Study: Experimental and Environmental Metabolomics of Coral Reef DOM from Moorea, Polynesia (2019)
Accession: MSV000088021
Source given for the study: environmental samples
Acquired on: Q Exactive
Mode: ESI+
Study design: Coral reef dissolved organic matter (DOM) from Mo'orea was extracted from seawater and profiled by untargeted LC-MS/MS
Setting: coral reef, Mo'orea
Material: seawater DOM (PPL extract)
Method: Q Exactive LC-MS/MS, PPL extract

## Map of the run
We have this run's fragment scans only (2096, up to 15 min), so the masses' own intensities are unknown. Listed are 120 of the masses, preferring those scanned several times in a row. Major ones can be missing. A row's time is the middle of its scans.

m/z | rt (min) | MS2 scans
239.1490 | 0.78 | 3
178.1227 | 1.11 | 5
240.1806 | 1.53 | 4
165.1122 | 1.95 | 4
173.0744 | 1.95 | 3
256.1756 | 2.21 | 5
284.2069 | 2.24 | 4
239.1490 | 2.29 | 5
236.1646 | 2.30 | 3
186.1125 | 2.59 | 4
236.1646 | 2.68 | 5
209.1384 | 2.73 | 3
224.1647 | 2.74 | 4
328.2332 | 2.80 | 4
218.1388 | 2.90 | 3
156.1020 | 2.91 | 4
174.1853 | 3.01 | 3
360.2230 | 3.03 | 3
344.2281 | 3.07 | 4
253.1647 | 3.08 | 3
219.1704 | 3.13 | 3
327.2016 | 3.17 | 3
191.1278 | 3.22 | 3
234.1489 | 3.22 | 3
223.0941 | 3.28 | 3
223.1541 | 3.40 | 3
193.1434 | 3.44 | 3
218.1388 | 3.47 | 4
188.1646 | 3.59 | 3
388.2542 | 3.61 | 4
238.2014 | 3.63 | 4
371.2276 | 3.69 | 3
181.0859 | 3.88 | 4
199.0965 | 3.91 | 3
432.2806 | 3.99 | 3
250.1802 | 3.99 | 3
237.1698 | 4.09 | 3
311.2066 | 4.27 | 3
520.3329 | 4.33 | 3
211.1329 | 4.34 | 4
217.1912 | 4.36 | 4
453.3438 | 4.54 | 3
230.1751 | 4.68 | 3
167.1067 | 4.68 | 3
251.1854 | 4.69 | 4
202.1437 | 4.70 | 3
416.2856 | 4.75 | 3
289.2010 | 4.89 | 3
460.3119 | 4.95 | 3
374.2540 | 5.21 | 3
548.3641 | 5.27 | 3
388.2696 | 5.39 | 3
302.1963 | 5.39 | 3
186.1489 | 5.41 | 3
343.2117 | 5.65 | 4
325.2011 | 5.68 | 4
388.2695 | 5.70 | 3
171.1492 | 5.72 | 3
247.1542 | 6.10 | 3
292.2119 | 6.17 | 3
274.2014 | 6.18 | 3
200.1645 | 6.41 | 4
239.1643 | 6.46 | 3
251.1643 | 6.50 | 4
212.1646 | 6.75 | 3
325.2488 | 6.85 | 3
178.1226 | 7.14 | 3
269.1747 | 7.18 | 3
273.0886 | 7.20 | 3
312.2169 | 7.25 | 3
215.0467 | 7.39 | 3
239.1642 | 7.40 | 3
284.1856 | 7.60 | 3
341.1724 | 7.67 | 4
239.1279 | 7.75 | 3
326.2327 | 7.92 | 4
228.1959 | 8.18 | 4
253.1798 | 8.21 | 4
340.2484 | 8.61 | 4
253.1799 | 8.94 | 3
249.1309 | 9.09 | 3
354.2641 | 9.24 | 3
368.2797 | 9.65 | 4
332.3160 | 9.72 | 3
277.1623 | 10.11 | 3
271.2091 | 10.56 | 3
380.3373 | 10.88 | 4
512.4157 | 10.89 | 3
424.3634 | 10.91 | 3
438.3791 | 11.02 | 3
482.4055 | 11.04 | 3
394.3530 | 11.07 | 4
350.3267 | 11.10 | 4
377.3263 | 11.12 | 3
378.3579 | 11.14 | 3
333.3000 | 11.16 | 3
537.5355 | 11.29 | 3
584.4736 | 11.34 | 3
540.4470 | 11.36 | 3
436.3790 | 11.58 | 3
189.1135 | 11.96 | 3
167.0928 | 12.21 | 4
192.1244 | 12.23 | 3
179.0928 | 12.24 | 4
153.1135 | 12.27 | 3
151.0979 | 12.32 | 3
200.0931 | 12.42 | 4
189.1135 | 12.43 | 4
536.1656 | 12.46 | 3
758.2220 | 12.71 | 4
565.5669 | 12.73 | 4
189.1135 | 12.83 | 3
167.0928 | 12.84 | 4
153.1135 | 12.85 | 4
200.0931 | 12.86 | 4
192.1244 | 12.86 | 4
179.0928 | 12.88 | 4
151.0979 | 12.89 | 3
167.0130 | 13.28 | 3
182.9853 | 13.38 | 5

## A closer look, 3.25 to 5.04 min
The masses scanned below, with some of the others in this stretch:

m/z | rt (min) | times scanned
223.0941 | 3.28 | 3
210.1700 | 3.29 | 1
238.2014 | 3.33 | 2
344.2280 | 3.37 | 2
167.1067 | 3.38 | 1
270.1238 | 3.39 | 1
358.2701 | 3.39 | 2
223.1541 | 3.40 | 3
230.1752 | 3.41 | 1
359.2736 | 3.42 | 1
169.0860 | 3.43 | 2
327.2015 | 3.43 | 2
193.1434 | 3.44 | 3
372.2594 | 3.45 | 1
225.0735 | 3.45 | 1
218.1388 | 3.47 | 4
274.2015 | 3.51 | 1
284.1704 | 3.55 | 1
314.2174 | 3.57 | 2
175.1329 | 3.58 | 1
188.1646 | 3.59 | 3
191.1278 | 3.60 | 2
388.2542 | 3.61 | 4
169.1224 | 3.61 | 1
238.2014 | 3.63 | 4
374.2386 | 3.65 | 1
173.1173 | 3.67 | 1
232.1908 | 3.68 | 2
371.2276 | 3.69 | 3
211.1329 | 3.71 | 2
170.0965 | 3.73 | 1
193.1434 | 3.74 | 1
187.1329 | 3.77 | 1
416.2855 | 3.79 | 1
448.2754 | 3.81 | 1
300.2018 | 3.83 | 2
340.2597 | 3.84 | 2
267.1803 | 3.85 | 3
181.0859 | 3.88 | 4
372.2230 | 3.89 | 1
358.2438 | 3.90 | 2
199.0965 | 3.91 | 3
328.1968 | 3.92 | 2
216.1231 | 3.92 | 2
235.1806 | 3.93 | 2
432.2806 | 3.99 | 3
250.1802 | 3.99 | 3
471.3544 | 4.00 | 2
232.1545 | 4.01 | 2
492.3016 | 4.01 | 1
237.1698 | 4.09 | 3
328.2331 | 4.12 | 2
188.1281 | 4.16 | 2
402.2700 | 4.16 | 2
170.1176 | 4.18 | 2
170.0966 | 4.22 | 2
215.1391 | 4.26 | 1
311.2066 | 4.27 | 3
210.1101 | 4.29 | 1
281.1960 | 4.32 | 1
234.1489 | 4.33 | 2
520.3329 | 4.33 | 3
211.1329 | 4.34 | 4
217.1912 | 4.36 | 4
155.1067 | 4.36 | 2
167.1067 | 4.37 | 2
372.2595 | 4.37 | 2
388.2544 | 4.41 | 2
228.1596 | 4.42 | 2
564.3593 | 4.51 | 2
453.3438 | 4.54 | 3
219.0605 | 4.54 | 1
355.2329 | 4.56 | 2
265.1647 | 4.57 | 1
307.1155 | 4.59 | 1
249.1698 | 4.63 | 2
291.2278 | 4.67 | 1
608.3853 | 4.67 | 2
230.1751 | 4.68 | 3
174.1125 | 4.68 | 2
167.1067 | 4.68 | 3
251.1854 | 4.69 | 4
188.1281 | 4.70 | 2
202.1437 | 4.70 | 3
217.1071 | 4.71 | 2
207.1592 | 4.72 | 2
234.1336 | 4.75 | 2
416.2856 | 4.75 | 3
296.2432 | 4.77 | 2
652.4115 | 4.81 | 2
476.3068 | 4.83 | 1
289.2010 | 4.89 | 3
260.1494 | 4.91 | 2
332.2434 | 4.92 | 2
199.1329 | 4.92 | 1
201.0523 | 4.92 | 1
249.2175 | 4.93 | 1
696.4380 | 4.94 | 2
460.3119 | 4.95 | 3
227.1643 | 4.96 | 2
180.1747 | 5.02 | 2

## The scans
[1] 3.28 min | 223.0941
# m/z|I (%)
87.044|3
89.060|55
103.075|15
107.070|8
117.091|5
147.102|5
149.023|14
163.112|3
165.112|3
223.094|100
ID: Ion formula probably C10H16NaO4+.
Assigned peaks: 87.044 C4H7O2+; 89.060 C4H9O2+; 103.075 C5H11O2+; 107.070 C4H11O3+; 117.091 C6H13O2+; 147.102 C7H15O3+; 223.094 C10H16NaO4+ precursor

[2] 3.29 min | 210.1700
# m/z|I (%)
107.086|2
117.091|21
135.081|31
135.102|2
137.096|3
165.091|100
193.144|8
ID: C9H24NO4+; most likely C9H20O4 as [M+NH4]+. No structure assigned. Some main peaks are unassigned, so the spectrum may be mixed.

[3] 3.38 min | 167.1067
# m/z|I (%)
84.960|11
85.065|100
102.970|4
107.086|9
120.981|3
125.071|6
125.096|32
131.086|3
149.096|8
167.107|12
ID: C10H15O2+; most likely C10H14O2 as [M+H]+. No structure assigned.
Assigned peaks: 85.065 C5H9O+; 107.086 C8H11+; 125.096 C8H13O+; 149.096 C10H13O+; 167.107 C10H15O2+ precursor

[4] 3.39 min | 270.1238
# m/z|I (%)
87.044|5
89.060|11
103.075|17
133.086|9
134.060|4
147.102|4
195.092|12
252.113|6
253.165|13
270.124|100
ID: C15H16N3O2+; most likely C15H15N3O2 as [M+H]+. No structure assigned.
Assigned peaks: 87.044 C4H7O2+; 103.075 C5H11O2+; 134.060 C8H8NO+; 195.092 C13H11N2+; 252.113 C15H14N3O+; 270.124 C15H16N3O2+ precursor

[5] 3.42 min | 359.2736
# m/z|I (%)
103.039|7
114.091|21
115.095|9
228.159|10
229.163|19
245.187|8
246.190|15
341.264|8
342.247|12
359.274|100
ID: Ion formula probably C18H36N3O4+. The selected precursor is its M+1 isotope peak.

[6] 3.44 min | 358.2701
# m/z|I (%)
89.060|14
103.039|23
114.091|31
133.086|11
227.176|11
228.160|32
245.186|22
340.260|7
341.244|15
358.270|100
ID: [M+H]+ of C18H35N3O4; best candidate, uncertain: 6-[6-(6-aminohexanoylamino)hexanoylamino]hexanoic acid, NCCCCCC(=O)NCCCCCC(=O)NCCCCCC(=O)O.
Structure candidates for C18H35N3O4 [M+H]+, most likely first: 6-[6-(6-aminohexanoylamino)hexanoylamino]hexanoic acid, NCCCCCC(=O)NCCCCCC(=O)NCCCCCC(=O)O, p=0.65; something else, p=0.35
Assigned peaks: 103.039 C4H7O3+; 114.091 C6H12NO+; 227.176 C12H23N2O2+; 228.160 C12H22NO3+; 245.186 C12H25N2O3+; 340.260 C18H34N3O3+; 341.244 C18H33N2O4+; 358.270 C18H36N3O4+ precursor

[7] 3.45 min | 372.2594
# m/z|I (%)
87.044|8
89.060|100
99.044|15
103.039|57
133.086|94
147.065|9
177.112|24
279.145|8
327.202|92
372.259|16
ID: C16H38NO8+; most likely C16H34O8 as [M+NH4]+. No structure assigned.
Structure candidates for C16H34O8 [M+NH4]+, most likely first: CCOCCOCCOCCOCCOCCOCCOCCO, p=0.13; something else, p=0.87
Assigned peaks: 87.044 C4H7O2+; 89.060 C4H9O2+; 99.044 C5H7O2+; 103.039 C4H7O3+; 133.086 C6H13O3+; 147.065 C6H11O4+; 177.112 C8H17O4+; 327.202 C14H31O8+; 372.259 C16H38NO8+ precursor

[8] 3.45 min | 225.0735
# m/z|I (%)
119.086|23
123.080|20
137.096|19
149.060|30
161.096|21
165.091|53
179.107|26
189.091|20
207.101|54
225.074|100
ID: Ion formula probably C9H14NaO5+. Another ion of the same compound would help confirm this.
Assigned peaks: 123.080 C8H11O+; 149.060 C9H9O2+; 225.074 C9H14NaO5+ precursor

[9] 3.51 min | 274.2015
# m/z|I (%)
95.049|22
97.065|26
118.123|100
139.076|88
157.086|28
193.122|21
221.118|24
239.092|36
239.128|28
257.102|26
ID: Ion formula probably C14H28NO4+.
Assigned peaks: 95.049 C6H7O+; 97.065 C6H9O+; 118.123 C6H16NO+; 139.076 C8H11O2+; 157.086 C8H13O3+; 193.122 C12H17O2+

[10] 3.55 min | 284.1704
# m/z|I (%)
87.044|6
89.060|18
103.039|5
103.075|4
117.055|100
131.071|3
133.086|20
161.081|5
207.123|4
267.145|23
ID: [M+NH4]+ of C11H22O7; best candidate, uncertain: COC(=O)COCCOCCOCCOCCO.
Structure candidates for C11H22O7 [M+NH4]+, most likely first: COC(=O)COCCOCCOCCOCCO, p=0.69; something else, p=0.31
Assigned peaks: 87.044 C4H7O2+; 89.060 C4H9O2+; 103.039 C4H7O3+; 103.075 C5H11O2+; 117.055 C5H9O3+; 133.086 C6H13O3+; 267.145 C11H23O7+

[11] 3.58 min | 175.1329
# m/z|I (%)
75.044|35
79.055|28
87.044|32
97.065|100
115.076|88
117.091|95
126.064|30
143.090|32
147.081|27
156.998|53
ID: C9H19O3+; most likely C9H18O3 as [M+H]+. No structure assigned.
Assigned peaks: 75.044 C3H7O2+; 79.055 C6H7+; 87.044 C4H7O2+; 97.065 C6H9O+; 115.076 C6H11O2+; 117.091 C6H13O2+

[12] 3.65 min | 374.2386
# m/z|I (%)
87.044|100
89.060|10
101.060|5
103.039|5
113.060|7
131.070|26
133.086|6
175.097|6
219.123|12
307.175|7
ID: Ion formula probably C15H36NO9+.
Structure candidates for C15H32O9 [M+NH4]+, most likely first: COC(O)COCCOCCOCCOCCOCCOCCO, p=0.41; something else, p=0.59
Assigned peaks: 87.044 C4H7O2+; 89.060 C4H9O2+; 101.060 C5H9O2+; 103.039 C4H7O3+; 113.060 C6H9O2+; 131.070 C6H11O3+; 133.086 C6H13O3+; 175.097 C8H15O4+; 307.175 C14H27O7+

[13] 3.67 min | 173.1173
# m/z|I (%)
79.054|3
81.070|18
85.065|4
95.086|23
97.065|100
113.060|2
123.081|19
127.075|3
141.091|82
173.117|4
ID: The ion is C9H17O3+.
Assigned peaks: 81.070 C6H9+; 95.086 C7H11+; 97.065 C6H9O+; 123.081 C8H11O+; 141.091 C8H13O2+; 173.117 C9H17O3+ precursor

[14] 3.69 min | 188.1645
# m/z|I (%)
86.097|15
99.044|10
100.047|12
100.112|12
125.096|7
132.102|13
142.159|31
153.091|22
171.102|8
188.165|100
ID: C10H22NO2+; most likely C10H21NO2 as [M+H]+. No structure assigned.
Structure candidates for C10H21NO2 [M+H]+, most likely first: 2-(dibutylamino)acetic acid, CCCCN(CCCC)CC(=O)O, p=0.36; something else, p=0.64
Assigned peaks: 86.097 C5H12N+; 99.044 C5H7O2+; 100.112 C6H14N+; 125.096 C8H13O+; 132.102 C6H14NO2+; 142.159 C9H20N+; 188.165 C10H22NO2+ precursor

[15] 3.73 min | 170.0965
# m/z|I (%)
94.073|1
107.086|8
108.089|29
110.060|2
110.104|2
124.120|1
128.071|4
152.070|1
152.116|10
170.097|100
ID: Ion formula probably C12H12N+. This spectrum alone may not be enough to confirm it.

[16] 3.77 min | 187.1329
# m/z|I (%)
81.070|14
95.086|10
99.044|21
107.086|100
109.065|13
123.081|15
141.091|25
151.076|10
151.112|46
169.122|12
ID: C10H19O3+; most likely C10H18O3 as [M+H]+. No structure assigned.
Assigned peaks: 81.070 C6H9+; 95.086 C7H11+; 99.044 C5H7O2+; 107.086 C8H11+; 109.065 C7H9O+; 123.081 C8H11O+; 141.091 C8H13O2+; 151.112 C10H15O+; 169.122 C10H17O2+

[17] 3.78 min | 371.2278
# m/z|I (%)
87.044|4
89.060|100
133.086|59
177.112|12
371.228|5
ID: The ion is C16H35O9+.
Assigned peaks: 87.044 C4H7O2+; 89.060 C4H9O2+; 133.086 C6H13O3+; 177.112 C8H17O4+; 371.228 C16H35O9+ precursor

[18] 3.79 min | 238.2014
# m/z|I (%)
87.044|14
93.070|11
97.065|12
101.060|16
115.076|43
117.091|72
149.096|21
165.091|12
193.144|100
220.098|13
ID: C11H28NO4+; most likely C11H24O4 as [M+NH4]+. No structure assigned. A better scan would help confirm this.
Assigned peaks: 87.044 C4H7O2+; 93.070 C7H9+; 97.065 C6H9O+; 101.060 C5H9O2+; 115.076 C6H11O2+; 117.091 C6H13O2+; 193.144 C9H21O4+

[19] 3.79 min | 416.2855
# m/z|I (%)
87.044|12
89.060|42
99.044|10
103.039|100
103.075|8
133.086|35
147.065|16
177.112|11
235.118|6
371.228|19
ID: C18H42NO9+; most likely C18H38O9 as [M+NH4]+. No structure assigned.
Assigned peaks: 87.044 C4H7O2+; 89.060 C4H9O2+; 99.044 C5H7O2+; 103.039 C4H7O3+; 103.075 C5H11O2+; 133.086 C6H13O3+; 147.065 C6H11O4+; 177.112 C8H17O4+; 371.228 C16H35O9+

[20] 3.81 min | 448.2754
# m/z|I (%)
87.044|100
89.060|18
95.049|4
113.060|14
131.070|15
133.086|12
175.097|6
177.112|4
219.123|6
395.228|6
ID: Ion formula probably C18H42NO11+.
Assigned peaks: 87.044 C4H7O2+; 89.060 C4H9O2+; 95.049 C6H7O+; 113.060 C6H9O2+; 131.070 C6H11O3+; 133.086 C6H13O3+; 175.097 C8H15O4+; 219.123 C10H19O5+; 395.228 C18H35O9+

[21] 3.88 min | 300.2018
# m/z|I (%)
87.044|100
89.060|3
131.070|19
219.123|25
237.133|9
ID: [M+NH4]+ of C12H26O7; best candidate, uncertain: Hexaethylene glycol, OCCOCCOCCOCCOCCOCCO.
Structure candidates for C12H26O7 [M+NH4]+, most likely first: Hexaethylene glycol, OCCOCCOCCOCCOCCOCCO, p=0.61; something else, p=0.39
Assigned peaks: 87.044 C4H7O2+; 131.070 C6H11O3+; 219.123 C10H19O5+; 237.133 C10H21O6+

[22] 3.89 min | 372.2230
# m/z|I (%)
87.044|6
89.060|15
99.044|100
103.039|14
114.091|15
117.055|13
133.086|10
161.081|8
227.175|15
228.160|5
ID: Tentatively O=C(O)CCOCCOCCOCCOCCOCCOCCO or a related isomer (C15H30O9, [M+NH4]+).
Structure candidates for C15H30O9 [M+NH4]+, most likely first: O=C(O)CCOCCOCCOCCOCCOCCOCCO, p=0.27; something else, p=0.73
Assigned peaks: 87.044 C4H7O2+; 89.060 C4H9O2+; 99.044 C5H7O2+; 103.039 C4H7O3+; 117.055 C5H9O3+; 133.086 C6H13O3+; 161.081 C7H13O4+; 228.160 C12H22NO3+

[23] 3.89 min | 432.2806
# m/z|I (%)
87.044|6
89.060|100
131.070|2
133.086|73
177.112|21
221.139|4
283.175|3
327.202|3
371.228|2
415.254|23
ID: [M+NH4]+ of C18H38O10, probably Nonaethylene glycol, OCCOCCOCCOCCOCCOCCOCCOCCOCCO. Likely class: Organooxygen compounds.
Structure candidates for C18H38O10 [M+NH4]+, most likely first: Nonaethylene glycol, OCCOCCOCCOCCOCCOCCOCCOCCOCCO, p=0.88; something else, p=0.12
Assigned peaks: 87.044 C4H7O2+; 89.060 C4H9O2+; 133.086 C6H13O3+; 177.112 C8H17O4+; 415.254 C18H39O10+

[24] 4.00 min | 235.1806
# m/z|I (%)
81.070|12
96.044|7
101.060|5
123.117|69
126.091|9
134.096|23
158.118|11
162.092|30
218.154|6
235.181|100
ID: C14H23N2O+; most likely C14H22N2O as [M+H]+. No structure assigned. Likely class: Benzene and substituted derivatives. A better scan would help confirm this.
Assigned peaks: 81.070 C6H9+; 96.044 C5H6NO+; 123.117 C9H15+; 126.091 C7H12NO+; 134.096 C9H12N+; 162.092 C10H12NO+; 218.154 C14H20NO+; 235.181 C14H23N2O+ precursor

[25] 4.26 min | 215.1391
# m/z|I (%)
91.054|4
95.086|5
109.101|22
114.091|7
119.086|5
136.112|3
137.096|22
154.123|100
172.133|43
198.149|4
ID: C10H19N2O3+; most likely C10H18N2O3 as [M+H]+. No structure assigned.
Structure candidates for C10H18N2O3 [M+H]+, most likely first: Dethiobiotin, CC1NC(=O)NC1CCCCCC(=O)O, p=0.34; 2-[1-[(carbamoylamino)methyl]cyclohexyl]acetic acid, NC(=O)NCC1(CC(=O)O)CCCCC1, p=0.04; something else, p=0.62
Assigned peaks: 95.086 C7H11+; 109.101 C8H13+; 114.091 C6H12NO+; 119.086 C9H11+; 137.096 C9H13O+; 154.123 C9H16NO+; 172.133 C9H18NO2+

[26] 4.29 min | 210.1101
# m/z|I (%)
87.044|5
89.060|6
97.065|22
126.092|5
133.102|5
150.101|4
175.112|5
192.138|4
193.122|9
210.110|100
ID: The ion is C9H17NNaO3+. Another ion of the same compound would help confirm this.
Assigned peaks: 87.044 C4H7O2+; 89.060 C4H9O2+; 97.065 C6H9O+; 126.092 C7H12NO+; 210.110 C9H17NNaO3+ precursor

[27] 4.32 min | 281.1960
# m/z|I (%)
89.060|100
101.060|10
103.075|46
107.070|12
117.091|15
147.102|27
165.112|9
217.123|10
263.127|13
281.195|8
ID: C13H29O6+; most likely C13H28O6 as [M+H]+. No structure assigned. Likely class: Organooxygen compounds.
Assigned peaks: 89.060 C4H9O2+; 101.060 C5H9O2+; 103.075 C5H11O2+; 107.070 C4H11O3+; 117.091 C6H13O2+; 147.102 C7H15O3+; 165.112 C7H17O4+; 281.195 C13H29O6+ precursor

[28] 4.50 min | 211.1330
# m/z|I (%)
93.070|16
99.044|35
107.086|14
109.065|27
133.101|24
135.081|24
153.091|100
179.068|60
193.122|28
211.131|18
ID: C12H19O3+; most likely C12H18O3 as [M+H]+. No structure assigned.
Assigned peaks: 93.070 C7H9+; 99.044 C5H7O2+; 107.086 C8H11+; 109.065 C7H9O+; 133.101 C10H13+; 135.081 C9H11O+; 153.091 C9H13O2+; 193.122 C12H17O2+; 211.131 C12H19O3+ precursor

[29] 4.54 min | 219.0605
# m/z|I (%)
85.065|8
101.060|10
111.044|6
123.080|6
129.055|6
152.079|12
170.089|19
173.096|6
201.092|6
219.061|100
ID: Unassigned.

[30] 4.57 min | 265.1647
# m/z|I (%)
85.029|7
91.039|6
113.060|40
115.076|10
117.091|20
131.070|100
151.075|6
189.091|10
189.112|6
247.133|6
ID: C12H25O6+; most likely C12H24O6 as [M+H]+. No structure assigned.
Assigned peaks: 85.029 C4H5O2+; 91.039 C3H7O3+; 113.060 C6H9O2+; 115.076 C6H11O2+; 117.091 C6H13O2+; 131.070 C6H11O3+; 151.075 C9H11O2+; 189.112 C9H17O4+

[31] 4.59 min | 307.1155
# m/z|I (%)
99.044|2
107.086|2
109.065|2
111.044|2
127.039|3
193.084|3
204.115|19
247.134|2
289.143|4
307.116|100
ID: Ion formula probably C14H20NaO6+. Another ion of the same compound would help confirm this.
Assigned peaks: 99.044 C5H7O2+; 107.086 C8H11+; 109.065 C7H9O+; 111.044 C6H7O2+; 127.039 C6H7O3+; 193.084 C9H14NaO3+; 204.115 C13H16O2+•; 307.116 C14H20NaO6+ precursor

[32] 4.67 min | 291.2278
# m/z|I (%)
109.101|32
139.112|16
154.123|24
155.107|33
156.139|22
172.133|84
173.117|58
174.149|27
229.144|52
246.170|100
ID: C14H31N2O4+; most likely C14H27NO4 as [M+NH4]+. No structure assigned.
Assigned peaks: 109.101 C8H13+; 139.112 C9H15O+; 154.123 C9H16NO+; 155.107 C9H15O2+; 156.139 C9H18NO+; 172.133 C9H18NO2+; 173.117 C9H17O3+; 174.149 C9H20NO2+; 246.170 C12H24NO4+

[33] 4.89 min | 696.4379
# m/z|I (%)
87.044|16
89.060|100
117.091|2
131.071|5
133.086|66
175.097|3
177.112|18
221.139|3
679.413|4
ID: [M+NH4]+ of C30H62O16, probably HO-PEG15-OH, OCCOCCOCCOCCOCCOCCOCCOCCOCCOCCOCCOCCOCCOCCOCCO.
Structure candidates for C30H62O16 [M+NH4]+, most likely first: HO-PEG15-OH, OCCOCCOCCOCCOCCOCCOCCOCCOCCOCCOCCOCCOCCOCCOCCO, p=0.89; something else, p=0.11
Assigned peaks: 87.044 C4H7O2+; 89.060 C4H9O2+; 131.071 C6H11O3+; 133.086 C6H13O3+; 177.112 C8H17O4+

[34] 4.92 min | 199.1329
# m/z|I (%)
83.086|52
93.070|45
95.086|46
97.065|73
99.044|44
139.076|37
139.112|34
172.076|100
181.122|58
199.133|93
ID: C11H19O3+; most likely C11H18O3 as [M+H]+. No structure assigned.
Assigned peaks: 83.086 C6H11+; 93.070 C7H9+; 95.086 C7H11+; 97.065 C6H9O+; 99.044 C5H7O2+; 139.076 C8H11O2+; 139.112 C9H15O+; 181.122 C11H17O2+; 199.133 C11H19O3+ precursor

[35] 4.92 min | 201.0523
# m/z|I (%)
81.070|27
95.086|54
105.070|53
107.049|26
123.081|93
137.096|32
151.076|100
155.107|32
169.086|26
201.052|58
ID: Small ions: 107.049 C7H7O+, 105.070 C8H9+, 81.070 C6H9+.

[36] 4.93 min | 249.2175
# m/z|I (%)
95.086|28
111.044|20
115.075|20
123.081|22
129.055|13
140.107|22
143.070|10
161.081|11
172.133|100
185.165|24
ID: Tentative formulas, best first: C12H29N2O3+, score 0.23.

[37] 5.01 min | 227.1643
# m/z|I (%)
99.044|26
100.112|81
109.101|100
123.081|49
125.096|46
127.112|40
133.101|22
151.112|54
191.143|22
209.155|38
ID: C13H23O3+; most likely C13H22O3 as [M+H]+. No structure assigned.
Structure candidates for C13H22O3 [M+H]+, most likely first: 6,6-dimethyl-2,5,10-undecanetrione, CC(=O)CCCC(C)(C)C(=O)CCC(C)=O, p=0.19; something else, p=0.81
Assigned peaks: 99.044 C5H7O2+; 109.101 C8H13+; 123.081 C8H11O+; 125.096 C8H13O+; 127.112 C8H15O+; 133.101 C10H13+; 151.112 C10H15O+; 191.143 C13H19O+

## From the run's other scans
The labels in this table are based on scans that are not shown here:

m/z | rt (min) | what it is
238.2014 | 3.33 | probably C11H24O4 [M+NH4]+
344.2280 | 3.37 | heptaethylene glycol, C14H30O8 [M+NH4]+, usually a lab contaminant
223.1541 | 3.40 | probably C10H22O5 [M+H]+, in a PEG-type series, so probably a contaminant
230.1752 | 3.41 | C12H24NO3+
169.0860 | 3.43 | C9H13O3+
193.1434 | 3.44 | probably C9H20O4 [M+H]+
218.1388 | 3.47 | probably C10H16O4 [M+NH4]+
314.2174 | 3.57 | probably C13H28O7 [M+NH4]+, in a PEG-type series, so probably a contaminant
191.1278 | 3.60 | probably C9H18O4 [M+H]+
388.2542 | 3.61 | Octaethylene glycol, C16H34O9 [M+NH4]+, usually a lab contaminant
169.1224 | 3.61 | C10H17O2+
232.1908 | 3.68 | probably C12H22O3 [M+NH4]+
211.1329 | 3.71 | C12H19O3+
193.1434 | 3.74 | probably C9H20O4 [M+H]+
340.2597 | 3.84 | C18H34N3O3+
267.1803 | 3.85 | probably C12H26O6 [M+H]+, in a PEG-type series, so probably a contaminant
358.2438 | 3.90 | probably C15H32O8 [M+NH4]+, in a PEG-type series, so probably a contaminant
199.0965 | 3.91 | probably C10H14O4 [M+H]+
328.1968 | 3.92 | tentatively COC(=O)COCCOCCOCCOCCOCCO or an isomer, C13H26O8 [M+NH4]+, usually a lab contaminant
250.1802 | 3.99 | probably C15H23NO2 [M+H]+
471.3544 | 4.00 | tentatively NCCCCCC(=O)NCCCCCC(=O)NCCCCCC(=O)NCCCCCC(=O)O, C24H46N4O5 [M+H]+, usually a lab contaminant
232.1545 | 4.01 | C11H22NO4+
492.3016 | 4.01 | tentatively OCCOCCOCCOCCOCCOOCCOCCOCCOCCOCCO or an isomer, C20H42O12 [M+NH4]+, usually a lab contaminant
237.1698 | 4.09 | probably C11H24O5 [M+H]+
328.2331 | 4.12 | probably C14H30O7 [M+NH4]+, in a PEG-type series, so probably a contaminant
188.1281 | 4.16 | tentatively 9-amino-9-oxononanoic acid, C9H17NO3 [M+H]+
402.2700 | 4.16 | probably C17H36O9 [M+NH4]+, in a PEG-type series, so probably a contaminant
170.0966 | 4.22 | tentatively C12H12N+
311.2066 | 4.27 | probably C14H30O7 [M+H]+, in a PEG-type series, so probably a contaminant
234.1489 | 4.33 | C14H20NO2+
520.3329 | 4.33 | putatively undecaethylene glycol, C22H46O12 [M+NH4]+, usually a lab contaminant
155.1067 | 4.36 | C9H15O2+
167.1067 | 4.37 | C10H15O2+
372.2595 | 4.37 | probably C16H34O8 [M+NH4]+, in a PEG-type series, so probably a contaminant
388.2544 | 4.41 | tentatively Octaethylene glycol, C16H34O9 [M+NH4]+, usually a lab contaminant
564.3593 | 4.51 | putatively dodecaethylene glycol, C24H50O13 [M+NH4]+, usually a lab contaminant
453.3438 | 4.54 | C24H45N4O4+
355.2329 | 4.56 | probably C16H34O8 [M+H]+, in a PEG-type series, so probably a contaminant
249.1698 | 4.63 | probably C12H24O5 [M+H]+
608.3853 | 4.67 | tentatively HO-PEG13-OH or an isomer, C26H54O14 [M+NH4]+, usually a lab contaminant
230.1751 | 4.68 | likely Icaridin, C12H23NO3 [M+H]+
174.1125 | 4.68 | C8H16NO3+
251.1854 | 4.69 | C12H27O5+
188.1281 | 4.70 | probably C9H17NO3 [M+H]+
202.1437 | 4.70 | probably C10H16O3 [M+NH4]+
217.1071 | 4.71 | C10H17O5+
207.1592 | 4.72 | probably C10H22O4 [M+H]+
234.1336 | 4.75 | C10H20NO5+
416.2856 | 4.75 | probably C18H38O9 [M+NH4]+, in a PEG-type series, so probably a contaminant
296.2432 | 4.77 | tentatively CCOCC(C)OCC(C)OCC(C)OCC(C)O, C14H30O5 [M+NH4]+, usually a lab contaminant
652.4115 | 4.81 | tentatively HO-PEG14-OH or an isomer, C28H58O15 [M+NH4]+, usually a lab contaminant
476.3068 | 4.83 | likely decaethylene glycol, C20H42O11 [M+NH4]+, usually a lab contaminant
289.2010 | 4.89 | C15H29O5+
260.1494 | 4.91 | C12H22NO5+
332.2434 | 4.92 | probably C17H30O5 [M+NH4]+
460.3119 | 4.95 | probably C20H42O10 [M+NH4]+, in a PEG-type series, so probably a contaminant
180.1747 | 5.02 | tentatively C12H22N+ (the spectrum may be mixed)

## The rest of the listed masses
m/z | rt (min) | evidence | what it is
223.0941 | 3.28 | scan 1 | tentatively C10H16NaO4+
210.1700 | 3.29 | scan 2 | probably C9H20O4 [M+NH4]+ (the spectrum may be mixed)
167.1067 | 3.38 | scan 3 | probably C10H14O2 [M+H]+
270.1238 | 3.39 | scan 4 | probably C15H15N3O2 [M+H]+
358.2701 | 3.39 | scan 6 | tentatively 6-[6-(6-aminohexanoylamino)hexanoylamino]hexanoic acid, C18H35N3O4 [M+H]+, usually a lab contaminant
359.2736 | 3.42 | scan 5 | perhaps an isotope peak of C18H36N3O4+
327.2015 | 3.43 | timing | probably [M+H]+ of the molecule that gives 344.2280 (heptaethylene glycol), usually a lab contaminant
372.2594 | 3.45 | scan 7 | probably C16H34O8 [M+NH4]+
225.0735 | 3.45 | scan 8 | tentatively C9H14NaO5+
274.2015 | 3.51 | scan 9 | tentatively C14H28NO4+
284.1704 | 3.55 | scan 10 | tentatively COC(=O)COCCOCCOCCOCCO, C11H22O7 [M+NH4]+, usually a lab contaminant
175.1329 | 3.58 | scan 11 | probably C9H18O3 [M+H]+
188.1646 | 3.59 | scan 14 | probably C10H21NO2 [M+H]+
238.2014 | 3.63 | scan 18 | probably C11H24O4 [M+NH4]+
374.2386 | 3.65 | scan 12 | tentatively C15H36NO9+
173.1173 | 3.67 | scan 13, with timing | probably [M+H-H2O]+ of the molecule that gives 191.1278 (C9H18O4)
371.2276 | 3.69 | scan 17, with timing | probably [M+H]+ of the molecule that gives 388.2542 (Octaethylene glycol), usually a lab contaminant
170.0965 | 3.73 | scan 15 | tentatively C12H12N+
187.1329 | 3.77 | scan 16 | probably C10H18O3 [M+H]+
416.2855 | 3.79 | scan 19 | probably C18H38O9 [M+NH4]+
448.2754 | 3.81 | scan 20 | tentatively C18H42NO11+, in a PEG-type series, so probably a contaminant
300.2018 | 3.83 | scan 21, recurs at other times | tentatively Hexaethylene glycol, C12H26O7 [M+NH4]+, usually a lab contaminant (perhaps background, or a peak's tail)
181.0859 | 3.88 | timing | probably [M+H-H2O]+ of the molecule that gives 199.0965 (C10H14O4)
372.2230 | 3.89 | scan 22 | tentatively O=C(O)CCOCCOCCOCCOCCOCCOCCO or an isomer, C15H30O9 [M+NH4]+, usually a lab contaminant
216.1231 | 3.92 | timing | probably [M+NH4]+ of the molecule that gives 199.0965 (C10H14O4)
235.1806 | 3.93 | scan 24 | probably C14H22N2O [M+H]+
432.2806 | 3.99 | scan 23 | likely Nonaethylene glycol, C18H38O10 [M+NH4]+, usually a lab contaminant
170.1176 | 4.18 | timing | probably [M+H-H2O]+ of the molecule that gives 188.1281 (tentatively 9-amino-9-oxononanoic acid)
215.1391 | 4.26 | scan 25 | probably C10H18N2O3 [M+H]+
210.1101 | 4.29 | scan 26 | probably C9H17NNaO3+
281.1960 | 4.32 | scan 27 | probably C13H28O6 [M+H]+
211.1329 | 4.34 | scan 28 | probably C12H18O3 [M+H]+
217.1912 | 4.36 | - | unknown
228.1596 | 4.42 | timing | probably [M+NH4]+ of the molecule that gives 211.1329 (C12H18O3)
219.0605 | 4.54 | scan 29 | unknown
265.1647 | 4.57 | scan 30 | probably C12H24O6 [M+H]+
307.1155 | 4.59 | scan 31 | tentatively C14H20NaO6+
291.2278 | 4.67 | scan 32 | probably C14H27NO4 [M+NH4]+
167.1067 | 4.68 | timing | probably [M+H-H2O]+ of the molecule that gives 202.1437 (C10H16O3)
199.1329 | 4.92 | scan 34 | probably C11H18O3 [M+H]+
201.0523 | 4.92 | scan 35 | unknown
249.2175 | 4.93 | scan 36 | unknown
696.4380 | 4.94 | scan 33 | likely HO-PEG15-OH, C30H62O16 [M+NH4]+, usually a lab contaminant
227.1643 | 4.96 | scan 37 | probably C13H22O3 [M+H]+

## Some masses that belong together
- At 3.37 min, 2 masses probably come from one molecule, heptaethylene glycol (C14H30O8), usually a lab contaminant: 344.2280 [M+NH4]+ and 327.2015 [M+H]+.
- At 3.60 min, 2 masses probably come from one molecule, C9H18O4: 191.1278 [M+H]+ and 173.1173 [M+H-H2O]+.
- At 3.61 min, 2 masses probably come from one molecule, Octaethylene glycol (C16H34O9), usually a lab contaminant: 388.2542 [M+NH4]+ and 371.2276 [M+H]+.
- At 3.91 min, 3 masses probably come from one molecule, C10H14O4: 199.0965 [M+H]+, 216.1231 [M+NH4]+ and 181.0859 [M+H-H2O]+.
- At 4.16 min, 2 masses probably come from one molecule, tentatively 9-amino-9-oxononanoic acid (C9H17NO3): 188.1281 [M+H]+ and 170.1176 [M+H-H2O]+.
- At 4.34 min, 2 masses probably come from one molecule, C12H18O3: 211.1329 [M+H]+ and 228.1596 [M+NH4]+.
- At 4.70 min, 2 masses probably come from one molecule, C10H16O3: 202.1437 [M+NH4]+ and 167.1067 [M+H-H2O]+.